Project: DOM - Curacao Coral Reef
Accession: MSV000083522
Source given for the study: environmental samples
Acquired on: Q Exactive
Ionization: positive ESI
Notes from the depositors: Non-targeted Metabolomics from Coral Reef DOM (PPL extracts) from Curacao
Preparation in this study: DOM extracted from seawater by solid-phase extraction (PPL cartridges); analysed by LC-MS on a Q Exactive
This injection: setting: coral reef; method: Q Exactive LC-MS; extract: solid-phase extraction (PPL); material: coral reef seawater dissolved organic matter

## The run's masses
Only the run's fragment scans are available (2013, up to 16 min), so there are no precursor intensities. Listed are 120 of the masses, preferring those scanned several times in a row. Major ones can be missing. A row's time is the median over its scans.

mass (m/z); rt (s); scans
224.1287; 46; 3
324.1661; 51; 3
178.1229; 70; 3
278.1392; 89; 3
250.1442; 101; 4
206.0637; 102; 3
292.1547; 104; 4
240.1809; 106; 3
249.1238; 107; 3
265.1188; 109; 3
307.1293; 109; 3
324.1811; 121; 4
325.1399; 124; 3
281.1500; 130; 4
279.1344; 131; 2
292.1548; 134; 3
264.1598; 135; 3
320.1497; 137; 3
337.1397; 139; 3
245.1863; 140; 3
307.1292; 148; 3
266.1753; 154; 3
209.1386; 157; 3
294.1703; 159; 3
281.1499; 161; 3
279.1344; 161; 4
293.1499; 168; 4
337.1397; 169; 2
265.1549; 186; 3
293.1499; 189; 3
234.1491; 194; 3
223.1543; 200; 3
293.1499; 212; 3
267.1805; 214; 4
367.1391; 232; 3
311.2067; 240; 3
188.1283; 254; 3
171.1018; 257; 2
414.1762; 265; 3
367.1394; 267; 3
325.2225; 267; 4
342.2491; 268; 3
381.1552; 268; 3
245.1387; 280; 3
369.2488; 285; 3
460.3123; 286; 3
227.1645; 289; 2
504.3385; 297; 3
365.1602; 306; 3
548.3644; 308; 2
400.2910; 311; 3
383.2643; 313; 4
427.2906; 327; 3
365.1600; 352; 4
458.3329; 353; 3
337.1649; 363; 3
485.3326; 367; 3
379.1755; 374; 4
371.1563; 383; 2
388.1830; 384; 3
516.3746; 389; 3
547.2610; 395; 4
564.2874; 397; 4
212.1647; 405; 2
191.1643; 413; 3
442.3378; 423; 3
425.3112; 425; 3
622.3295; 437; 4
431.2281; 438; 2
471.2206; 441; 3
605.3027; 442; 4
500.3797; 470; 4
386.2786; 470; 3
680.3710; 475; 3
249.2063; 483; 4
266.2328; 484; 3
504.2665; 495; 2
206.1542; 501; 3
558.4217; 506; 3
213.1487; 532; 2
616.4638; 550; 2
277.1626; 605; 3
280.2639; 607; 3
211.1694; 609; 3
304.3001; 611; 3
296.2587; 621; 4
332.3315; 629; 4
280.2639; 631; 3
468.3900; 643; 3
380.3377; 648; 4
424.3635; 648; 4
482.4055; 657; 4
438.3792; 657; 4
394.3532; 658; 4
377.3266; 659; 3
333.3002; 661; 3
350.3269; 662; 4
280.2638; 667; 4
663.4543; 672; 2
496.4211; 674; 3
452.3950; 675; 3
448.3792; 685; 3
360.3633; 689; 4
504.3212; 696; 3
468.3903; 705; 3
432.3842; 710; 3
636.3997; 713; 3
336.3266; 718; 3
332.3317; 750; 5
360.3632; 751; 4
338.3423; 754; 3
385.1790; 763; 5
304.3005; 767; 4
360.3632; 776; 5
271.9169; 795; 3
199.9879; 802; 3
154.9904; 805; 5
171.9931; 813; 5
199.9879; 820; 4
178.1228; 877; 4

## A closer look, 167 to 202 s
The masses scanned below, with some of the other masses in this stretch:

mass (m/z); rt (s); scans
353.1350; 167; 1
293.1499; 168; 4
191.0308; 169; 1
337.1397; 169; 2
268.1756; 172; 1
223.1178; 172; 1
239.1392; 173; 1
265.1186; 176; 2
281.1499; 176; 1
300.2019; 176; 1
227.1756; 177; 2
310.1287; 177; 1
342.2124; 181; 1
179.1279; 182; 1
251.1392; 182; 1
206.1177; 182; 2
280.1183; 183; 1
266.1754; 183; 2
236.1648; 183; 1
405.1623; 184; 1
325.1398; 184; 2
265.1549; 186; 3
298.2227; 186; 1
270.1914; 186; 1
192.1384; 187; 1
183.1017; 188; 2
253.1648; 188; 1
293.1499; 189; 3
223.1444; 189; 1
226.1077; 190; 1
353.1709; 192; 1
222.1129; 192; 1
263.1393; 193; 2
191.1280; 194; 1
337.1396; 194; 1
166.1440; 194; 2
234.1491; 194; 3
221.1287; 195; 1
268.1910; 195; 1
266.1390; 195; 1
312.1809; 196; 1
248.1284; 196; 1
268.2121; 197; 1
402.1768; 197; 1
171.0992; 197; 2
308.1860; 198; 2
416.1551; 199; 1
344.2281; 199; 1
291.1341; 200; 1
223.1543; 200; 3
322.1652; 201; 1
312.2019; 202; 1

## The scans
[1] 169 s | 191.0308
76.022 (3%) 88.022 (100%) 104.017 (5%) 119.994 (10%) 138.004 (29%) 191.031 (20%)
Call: Likely formula C6H10N2OS2 ([M+H]+, ion C6H11N2OS2+). (p = 0.76).
Possible structures for C6H10N2OS2 [M+H]+ (probability): 5% N#CCCSC(=S)NCCO (in silico) | 5% CN(C)C(=S)S(=O)CCC#N (in silico) | 90% something else
Fragment ions: 191.031 precursor | 138.004 C3H8NOS2+ | 119.994 C3H6NS2+ | 104.017 C3H6NOS+ | 88.022 C3H6NS+

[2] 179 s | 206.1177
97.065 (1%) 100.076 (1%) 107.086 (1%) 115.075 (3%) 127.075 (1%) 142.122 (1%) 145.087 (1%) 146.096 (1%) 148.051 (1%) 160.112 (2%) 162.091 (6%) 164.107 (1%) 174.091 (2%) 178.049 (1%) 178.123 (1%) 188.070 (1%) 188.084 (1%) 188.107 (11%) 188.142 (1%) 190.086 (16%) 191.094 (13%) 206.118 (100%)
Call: Composition C12H16NO2+; not identified further. (p = 1.00).
Fragment ions: 206.118 precursor | 191.094 C11H13NO2+• | 190.086 C11H12NO2+ | 188.107 C12H14NO+ | 178.123 C11H16NO+ | 174.091 C11H12NO+ | 162.091 C10H12NO+ | 160.112 C11H14N+ | 146.096 C10H12N+ | 127.075 C7H11O2+ | 115.075 C6H11O2+ | 107.086 C8H11+ | 100.076 C5H10NO+ | 97.065 C6H9O+

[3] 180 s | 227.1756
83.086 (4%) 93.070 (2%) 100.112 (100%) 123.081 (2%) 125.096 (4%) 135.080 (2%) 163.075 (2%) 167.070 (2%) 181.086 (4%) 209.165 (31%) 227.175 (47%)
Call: Composition C12H23N2O2+; not identified further. (p = 1.00).
Fragment ions: 227.175 precursor | 209.165 C12H21N2O+ | 100.112 C6H14N+ | 83.086 C6H11+

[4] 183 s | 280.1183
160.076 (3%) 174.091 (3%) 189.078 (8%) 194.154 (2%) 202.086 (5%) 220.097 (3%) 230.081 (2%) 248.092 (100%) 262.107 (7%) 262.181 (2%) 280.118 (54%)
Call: Composition C14H18NO5+; not identified further. (p = 1.00).
Fragment ions: 280.118 precursor | 262.107 C14H16NO4+ | 248.092 C13H14NO4+ | 202.086 C12H12NO2+

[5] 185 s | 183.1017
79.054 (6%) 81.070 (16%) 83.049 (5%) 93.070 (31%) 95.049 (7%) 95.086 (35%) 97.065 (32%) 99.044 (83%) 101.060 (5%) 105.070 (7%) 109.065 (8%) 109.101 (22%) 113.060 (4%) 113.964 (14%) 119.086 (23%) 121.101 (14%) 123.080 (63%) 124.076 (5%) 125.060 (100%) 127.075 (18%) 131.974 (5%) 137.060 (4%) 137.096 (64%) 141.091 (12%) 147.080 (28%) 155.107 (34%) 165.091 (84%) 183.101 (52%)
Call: Composition C10H15O3+; not identified further. (p = 1.00).
Fragment ions: 183.101 precursor | 165.091 C10H13O2+ | 155.107 C9H15O2+ | 147.080 C10H11O+ | 141.091 C8H13O2+ | 137.096 C9H13O+ | 127.075 C7H11O2+ | 125.060 C7H9O2+ | 123.080 C8H11O+ | 121.101 C9H13+ | 119.086 C9H11+ | 113.060 C6H9O2+ | 109.101 C8H13+ | 109.065 C7H9O+ | 105.070 C8H9+ | 101.060 C5H9O2+ | 99.044 C5H7O2+ | 97.065 C6H9O+ | 95.086 C7H11+ | 95.049 C6H7O+ | 93.070 C7H9+ | 83.049 C5H7O+ | 81.070 C6H9+ | 79.054 C6H7+

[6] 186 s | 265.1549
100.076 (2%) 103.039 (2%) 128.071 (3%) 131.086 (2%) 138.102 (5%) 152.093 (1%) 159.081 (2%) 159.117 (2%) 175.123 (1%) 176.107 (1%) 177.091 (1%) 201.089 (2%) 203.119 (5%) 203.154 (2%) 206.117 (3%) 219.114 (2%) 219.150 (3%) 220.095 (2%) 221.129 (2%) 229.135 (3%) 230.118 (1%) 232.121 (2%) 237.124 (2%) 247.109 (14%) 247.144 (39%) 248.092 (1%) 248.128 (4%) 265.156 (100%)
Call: Composition C14H21N2O3+; not identified further. (p = 1.00).
Fragment ions: 265.156 precursor | 248.128 C14H18NO3+ | 247.144 C14H19N2O2+ | 237.124 C12H17N2O3+ | 221.129 C12H17N2O2+ | 206.117 C12H16NO2+ | 203.154 C13H19N2+ | 203.119 C12H15N2O+ | 159.117 C12H15+ | 131.086 C10H11+ | 128.071 C6H10NO2+ | 103.039 C4H7O3+ | 100.076 C5H10NO+

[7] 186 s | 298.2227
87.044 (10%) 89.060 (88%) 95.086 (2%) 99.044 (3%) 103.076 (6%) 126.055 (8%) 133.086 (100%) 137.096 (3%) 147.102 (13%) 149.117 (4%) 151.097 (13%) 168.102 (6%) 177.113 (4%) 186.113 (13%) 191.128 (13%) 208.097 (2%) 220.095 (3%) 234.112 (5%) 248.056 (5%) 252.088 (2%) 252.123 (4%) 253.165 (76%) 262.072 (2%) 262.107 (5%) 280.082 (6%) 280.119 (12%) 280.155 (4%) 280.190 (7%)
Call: Likely formula C13H28O6 ([M+NH4]+, ion C13H32NO6+). (p = 0.92). Likely class: Organooxygen compounds.
Fragment ions: 253.165 C11H25O6+ | 151.097 C6H15O4+ | 149.117 C7H17O3+ | 147.102 C7H15O3+ | 133.086 C6H13O3+ | 103.076 C5H11O2+ | 89.060 C4H9O2+ | 87.044 C4H7O2+

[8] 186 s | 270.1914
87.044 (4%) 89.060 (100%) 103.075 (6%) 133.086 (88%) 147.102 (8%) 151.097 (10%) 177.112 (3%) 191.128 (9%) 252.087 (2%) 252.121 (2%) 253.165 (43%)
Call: Likely formula C11H24O6 ([M+NH4]+, ion C11H28NO6+). (p = 0.97). Likely class: Organooxygen compounds.
Possible structures for C11H24O6 [M+NH4]+ (probability): 10% CC(CO)OCCOCCOCCOCCO (in silico) | 10% CC(O)COCCOCCOCCOCCO | 7% 2,5,8,11,14-Pentaoxahexadecan-16-ol, COCCOCCOCCOCCOCCO | 73% something else
Fragment ions: 253.165 C11H25O6+ | 191.128 C9H19O4+ | 151.097 C6H15O4+ | 147.102 C7H15O3+ | 133.086 C6H13O3+ | 103.075 C5H11O2+ | 89.060 C4H9O2+

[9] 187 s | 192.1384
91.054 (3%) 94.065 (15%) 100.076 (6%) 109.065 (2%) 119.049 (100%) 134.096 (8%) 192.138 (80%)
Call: C12H17NO, seen as [M+H]+; assigned to DEET, CCN(CC)C(=O)c1cccc(C)c1. (p = 0.92). Likely class: Benzene and substituted derivatives.
Possible structures for C12H17NO [M+H]+ (probability): 92% DEET, CCN(CC)C(=O)c1cccc(C)c1 | 8% something else
Fragment ions: 192.138 precursor | 134.096 C9H12N+ | 119.049 C8H7O+ from *C(=O)c1cccc(C)c1 | 100.076 C5H10NO+ from *C(=O)N(CC)CC | 94.065 C6H8N+

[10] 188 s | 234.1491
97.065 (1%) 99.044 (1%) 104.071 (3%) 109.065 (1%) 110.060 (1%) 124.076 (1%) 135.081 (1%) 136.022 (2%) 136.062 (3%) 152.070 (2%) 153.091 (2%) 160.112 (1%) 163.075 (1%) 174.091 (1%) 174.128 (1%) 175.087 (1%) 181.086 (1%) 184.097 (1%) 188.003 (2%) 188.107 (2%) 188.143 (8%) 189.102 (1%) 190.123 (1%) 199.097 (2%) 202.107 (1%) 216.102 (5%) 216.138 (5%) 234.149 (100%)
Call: Composition C14H20NO2+; not identified further. (p = 0.99).
Fragment ions: 234.149 precursor | 216.138 C14H18NO+ | 190.123 C12H16NO+ | 188.143 C13H18N+ | 188.107 C12H14NO+ | 174.128 C12H16N+ | 174.091 C11H12NO+ | 163.075 C10H11O2+ | 160.112 C11H14N+ | 153.091 C9H13O2+ | 152.070 C8H10NO2+ | 135.081 C9H11O+ | 124.076 C7H10NO+ | 110.060 C6H8NO+ | 109.065 C7H9O+ | 104.071 C4H10NO2+ | 99.044 C5H7O2+ | 97.065 C6H9O+

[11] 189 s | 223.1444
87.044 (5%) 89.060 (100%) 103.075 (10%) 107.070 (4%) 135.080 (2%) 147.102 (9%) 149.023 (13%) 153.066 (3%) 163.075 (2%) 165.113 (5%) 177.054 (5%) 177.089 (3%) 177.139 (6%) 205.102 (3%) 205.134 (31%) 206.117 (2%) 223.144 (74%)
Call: Composition C12H19N2O2+; not identified further. (p = 0.93).
Fragment ions: 223.144 precursor | 205.134 C12H17N2O+ | 177.139 C11H17N2+ | 103.075 C5H11O2+ | 87.044 C4H7O2+

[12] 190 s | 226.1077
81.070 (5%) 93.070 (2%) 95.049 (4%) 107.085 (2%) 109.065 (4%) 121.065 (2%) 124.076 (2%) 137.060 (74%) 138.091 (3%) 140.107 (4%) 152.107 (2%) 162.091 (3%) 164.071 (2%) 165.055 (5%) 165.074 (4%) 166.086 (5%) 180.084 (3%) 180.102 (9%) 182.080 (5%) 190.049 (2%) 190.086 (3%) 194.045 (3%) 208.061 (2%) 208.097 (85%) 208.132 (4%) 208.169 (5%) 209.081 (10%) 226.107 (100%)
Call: Likely formula C11H15NO4 ([M+H]+, ion C11H16NO4+). (p = 0.89).
Fragment ions: 226.107 precursor | 209.081 C11H13O4+ | 208.097 C11H14NO3+ | 180.102 C10H14NO2+ | 166.086 C9H12NO2+ | 165.055 C9H9O3+ | 140.107 C8H14NO+ | 137.060 C8H9O2+ | 109.065 C7H9O+ | 95.049 C6H7O+ | 81.070 C6H9+

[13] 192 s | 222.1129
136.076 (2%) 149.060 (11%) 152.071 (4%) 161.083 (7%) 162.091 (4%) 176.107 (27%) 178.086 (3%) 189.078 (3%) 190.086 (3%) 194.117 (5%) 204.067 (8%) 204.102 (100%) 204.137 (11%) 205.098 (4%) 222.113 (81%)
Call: Composition C12H16NO3+; not identified further. (p = 1.00).
Fragment ions: 222.113 precursor | 204.102 C12H14NO2+ | 194.117 C11H16NO2+ | 176.107 C11H14NO+ | 149.060 C9H9O2+

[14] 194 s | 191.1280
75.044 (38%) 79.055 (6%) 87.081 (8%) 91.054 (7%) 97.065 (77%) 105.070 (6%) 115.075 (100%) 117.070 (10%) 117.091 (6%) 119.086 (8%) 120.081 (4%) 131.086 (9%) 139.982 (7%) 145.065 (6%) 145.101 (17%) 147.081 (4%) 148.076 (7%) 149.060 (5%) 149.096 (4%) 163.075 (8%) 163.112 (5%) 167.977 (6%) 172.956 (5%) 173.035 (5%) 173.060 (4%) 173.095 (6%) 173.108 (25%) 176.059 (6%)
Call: Composition C9H19O4+; not identified further. (p = 1.00).
Fragment ions: 119.086 C9H11+ | 117.091 C6H13O2+ | 115.075 C6H11O2+ | 105.070 C8H9+ | 97.065 C6H9O+ | 91.054 C7H7+ | 87.081 C5H11O+ | 79.055 C6H7+ | 75.044 C3H7O2+

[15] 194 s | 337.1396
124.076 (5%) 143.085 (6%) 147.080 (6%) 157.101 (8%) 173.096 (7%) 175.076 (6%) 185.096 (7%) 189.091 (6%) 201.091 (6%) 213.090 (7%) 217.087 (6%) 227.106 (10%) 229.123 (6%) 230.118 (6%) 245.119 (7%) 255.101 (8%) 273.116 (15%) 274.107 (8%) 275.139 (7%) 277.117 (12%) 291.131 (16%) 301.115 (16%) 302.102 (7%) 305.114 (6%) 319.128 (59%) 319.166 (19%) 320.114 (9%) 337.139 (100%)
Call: Composition C16H21N2O6+; not identified further. (p = 0.99).
Fragment ions: 337.139 precursor | 319.128 C16H19N2O5+ | 305.114 C15H17N2O5+ | 302.102 C16H16NO5+ | 275.139 C15H19N2O3+ | 274.107 C15H16NO4+ | 230.118 C14H16NO2+ | 229.123 C15H17O2+ | 227.106 C15H15O2+ | 217.087 C13H13O3+ | 213.090 C14H13O2+ | 201.091 C13H13O2+ | 189.091 C12H13O2+ | 185.096 C13H13O+ | 175.076 C11H11O2+ | 173.096 C12H13O+ | 157.101 C12H13+ | 147.080 C10H11O+ | 143.085 C11H11+ | 124.076 C7H10NO+

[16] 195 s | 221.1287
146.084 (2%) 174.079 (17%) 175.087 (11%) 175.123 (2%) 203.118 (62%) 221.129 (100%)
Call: Likely formula C12H16N2O2 ([M+H]+, ion C12H17N2O2+). (p = 0.93).
Fragment ions: 221.129 precursor | 203.118 C12H15N2O+ | 175.087 C10H11N2O+ | 174.079 C10H10N2O+•

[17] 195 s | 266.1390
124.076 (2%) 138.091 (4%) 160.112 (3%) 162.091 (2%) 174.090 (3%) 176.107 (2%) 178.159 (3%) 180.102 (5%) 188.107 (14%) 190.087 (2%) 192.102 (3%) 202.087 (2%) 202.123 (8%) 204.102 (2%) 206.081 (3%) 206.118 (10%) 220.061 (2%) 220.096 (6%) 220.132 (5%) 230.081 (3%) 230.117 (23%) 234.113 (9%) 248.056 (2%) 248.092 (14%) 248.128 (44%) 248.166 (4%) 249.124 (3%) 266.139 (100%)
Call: Composition C14H20NO4+; not identified further. (p = 1.00).
Fragment ions: 266.139 precursor | 248.128 C14H18NO3+ | 234.113 C13H16NO3+ | 230.117 C14H16NO2+ | 220.132 C13H18NO2+ | 220.096 C12H14NO3+ | 206.118 C12H16NO2+ | 206.081 C11H12NO3+ | 204.102 C12H14NO2+ | 202.123 C13H16NO+ | 202.087 C12H12NO2+ | 192.102 C11H14NO2+ | 190.087 C11H12NO2+ | 188.107 C12H14NO+ | 180.102 C10H14NO2+ | 178.159 C12H20N+ | 176.107 C11H14NO+ | 162.091 C10H12NO+ | 160.112 C11H14N+ | 138.091 C8H12NO+ | 124.076 C7H10NO+

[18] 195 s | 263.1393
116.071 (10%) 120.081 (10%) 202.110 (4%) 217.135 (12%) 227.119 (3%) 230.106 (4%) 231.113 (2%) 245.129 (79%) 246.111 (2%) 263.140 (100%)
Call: Composition C14H19N2O3+; not identified further. (p = 1.00).
Fragment ions: 263.140 precursor | 245.129 C14H17N2O2+ | 120.081 C8H10N+ | 116.071 C5H10NO2+

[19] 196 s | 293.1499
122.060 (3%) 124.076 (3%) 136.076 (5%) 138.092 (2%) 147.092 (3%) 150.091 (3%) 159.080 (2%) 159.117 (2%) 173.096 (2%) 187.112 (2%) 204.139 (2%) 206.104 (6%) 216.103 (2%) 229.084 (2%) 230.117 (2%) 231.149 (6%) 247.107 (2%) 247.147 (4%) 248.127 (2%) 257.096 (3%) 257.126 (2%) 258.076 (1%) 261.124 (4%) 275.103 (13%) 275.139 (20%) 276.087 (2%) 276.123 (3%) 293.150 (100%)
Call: Composition C15H21N2O4+; not identified further. (p = 0.99).
Fragment ions: 293.150 precursor | 276.123 C15H18NO4+ | 275.139 C15H19N2O3+ | 261.124 C14H17N2O3+ | 248.127 C14H18NO3+ | 231.149 C14H19N2O+ | 230.117 C14H16NO2+ | 204.139 C13H18NO+ | 187.112 C13H15O+ | 173.096 C12H13O+ | 159.117 C12H15+ | 159.080 C11H11O+ | 150.091 C9H12NO+ | 147.092 C9H11N2+ | 138.092 C8H12NO+ | 136.076 C8H10NO+ | 124.076 C7H10NO+ | 122.060 C7H8NO+

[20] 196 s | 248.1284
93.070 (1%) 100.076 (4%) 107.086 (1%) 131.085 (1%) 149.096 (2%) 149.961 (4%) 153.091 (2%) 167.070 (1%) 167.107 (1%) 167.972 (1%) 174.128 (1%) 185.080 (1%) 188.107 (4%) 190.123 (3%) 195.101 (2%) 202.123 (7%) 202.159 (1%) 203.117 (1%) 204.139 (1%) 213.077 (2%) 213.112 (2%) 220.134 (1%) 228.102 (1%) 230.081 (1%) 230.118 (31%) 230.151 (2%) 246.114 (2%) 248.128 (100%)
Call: Composition C14H18NO3+; not identified further. (p = 1.00).
Fragment ions: 248.128 precursor | 230.118 C14H16NO2+ | 220.134 C13H18NO2+ | 202.123 C13H16NO+ | 195.101 C11H15O3+ | 190.123 C12H16NO+ | 188.107 C12H14NO+ | 153.091 C9H13O2+ | 149.096 C10H13O+ | 100.076 C5H10NO+

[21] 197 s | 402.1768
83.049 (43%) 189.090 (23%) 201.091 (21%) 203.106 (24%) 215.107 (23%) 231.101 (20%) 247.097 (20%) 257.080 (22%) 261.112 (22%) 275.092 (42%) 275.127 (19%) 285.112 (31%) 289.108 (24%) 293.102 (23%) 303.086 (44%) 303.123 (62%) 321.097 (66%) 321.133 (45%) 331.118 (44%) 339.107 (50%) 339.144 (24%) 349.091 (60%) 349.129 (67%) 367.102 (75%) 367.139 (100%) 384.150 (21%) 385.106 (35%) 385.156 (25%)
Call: Likely formula C18H24O9 ([M+NH4]+, ion C18H28NO9+). (p = 0.97).
Fragment ions: 367.139 C18H23O8+ | 349.129 C18H21O7+ | 339.144 C17H23O7+ | 339.107 C16H19O8+ | 331.118 C18H19O6+ | 321.133 C17H21O6+ | 321.097 C16H17O7+ | 303.123 C17H19O5+ | 303.086 C16H15O6+ | 293.102 C15H17O6+ | 289.108 C16H17O5+ | 285.112 C17H17O4+ | 275.127 C16H19O4+ | 275.092 C15H15O5+ | 261.112 C15H17O4+ | 257.080 C15H13O4+ | 215.107 C14H15O2+ | 203.106 C13H15O2+ | 201.091 C13H13O2+ | 189.090 C12H13O2+ | 83.049 C5H7O+

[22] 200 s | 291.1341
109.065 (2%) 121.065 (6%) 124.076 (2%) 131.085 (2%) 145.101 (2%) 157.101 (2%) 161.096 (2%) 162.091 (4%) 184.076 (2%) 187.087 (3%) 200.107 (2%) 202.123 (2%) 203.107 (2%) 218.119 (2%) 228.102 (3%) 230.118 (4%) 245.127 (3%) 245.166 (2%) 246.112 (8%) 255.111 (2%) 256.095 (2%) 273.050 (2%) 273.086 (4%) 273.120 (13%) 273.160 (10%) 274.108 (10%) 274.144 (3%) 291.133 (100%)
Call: Composition C15H19N2O4+; not identified further. (p = 0.98).
Fragment ions: 291.133 precursor | 274.108 C15H16NO4+ | 246.112 C14H16NO3+ | 230.118 C14H16NO2+ | 228.102 C14H14NO2+ | 203.107 C13H15O2+ | 202.123 C13H16NO+ | 200.107 C13H14NO+ | 187.087 C11H11N2O+ | 184.076 C12H10NO+ | 162.091 C10H12NO+ | 161.096 C11H13O+ | 157.101 C12H13+ | 145.101 C11H13+ | 131.085 C10H11+ | 124.076 C7H10NO+ | 121.065 C8H9O+ | 109.065 C7H9O+

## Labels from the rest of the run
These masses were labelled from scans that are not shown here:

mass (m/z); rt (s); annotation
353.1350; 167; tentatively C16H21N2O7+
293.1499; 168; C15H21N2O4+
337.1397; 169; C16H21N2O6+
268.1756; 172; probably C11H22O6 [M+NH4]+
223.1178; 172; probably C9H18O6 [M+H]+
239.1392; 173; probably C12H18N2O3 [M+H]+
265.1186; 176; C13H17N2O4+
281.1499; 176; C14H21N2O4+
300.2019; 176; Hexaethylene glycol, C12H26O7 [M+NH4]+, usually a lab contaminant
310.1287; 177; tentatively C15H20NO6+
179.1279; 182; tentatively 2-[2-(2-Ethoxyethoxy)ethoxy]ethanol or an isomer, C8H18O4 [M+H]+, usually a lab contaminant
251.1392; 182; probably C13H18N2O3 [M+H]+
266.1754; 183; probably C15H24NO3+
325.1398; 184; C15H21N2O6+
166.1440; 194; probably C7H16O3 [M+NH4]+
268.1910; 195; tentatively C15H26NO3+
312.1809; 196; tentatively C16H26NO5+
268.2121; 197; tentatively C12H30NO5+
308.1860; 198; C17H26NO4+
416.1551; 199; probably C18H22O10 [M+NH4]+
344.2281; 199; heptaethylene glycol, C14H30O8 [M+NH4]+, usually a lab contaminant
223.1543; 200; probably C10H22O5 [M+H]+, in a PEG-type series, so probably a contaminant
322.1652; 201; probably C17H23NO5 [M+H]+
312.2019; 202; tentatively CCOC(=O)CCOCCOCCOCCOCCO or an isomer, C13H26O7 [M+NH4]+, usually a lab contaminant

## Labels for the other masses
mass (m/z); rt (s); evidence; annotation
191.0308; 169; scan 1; probably C6H10N2OS2 [M+H]+
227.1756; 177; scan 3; C12H23N2O2+
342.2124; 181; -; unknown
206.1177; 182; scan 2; C12H16NO2+
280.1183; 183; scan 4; C14H18NO5+
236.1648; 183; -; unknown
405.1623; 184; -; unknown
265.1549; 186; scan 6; C14H21N2O3+
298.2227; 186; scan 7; probably C13H28O6 [M+NH4]+
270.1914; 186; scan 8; probably C11H24O6 [M+NH4]+, in a PEG-type series, so probably a contaminant
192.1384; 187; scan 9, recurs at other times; DEET, C12H17NO [M+H]+ (perhaps background, or a peak's tail)
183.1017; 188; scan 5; C10H15O3+
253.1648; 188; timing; probably [M+H]+ of the molecule that gives 270.1914 (C11H24O6), in a PEG-type series, so probably a contaminant
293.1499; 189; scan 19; C15H21N2O4+
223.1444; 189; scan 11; C12H19N2O2+
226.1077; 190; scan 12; probably C11H15NO4 [M+H]+
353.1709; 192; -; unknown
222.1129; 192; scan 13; C12H16NO3+
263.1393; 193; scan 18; C14H19N2O3+
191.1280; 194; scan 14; C9H19O4+
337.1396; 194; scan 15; C16H21N2O6+
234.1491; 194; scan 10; C14H20NO2+
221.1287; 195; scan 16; probably C12H16N2O2 [M+H]+
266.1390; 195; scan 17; C14H20NO4+
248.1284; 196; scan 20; C14H18NO3+
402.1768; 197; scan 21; probably C18H24O9 [M+NH4]+
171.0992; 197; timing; probably [M+Na]+ of the molecule that gives 166.1440 (C7H16O3)
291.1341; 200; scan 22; C15H19N2O4+

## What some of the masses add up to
- At 186 s, 2 masses probably come from one molecule, C11H24O6, in a PEG-type series, so probably a contaminant: 270.1914 [M+NH4]+ and 253.1648 [M+H]+.
- At 194 s, 2 masses probably come from one molecule, C7H16O3: 166.1440 [M+NH4]+ and 171.0992 [M+Na]+.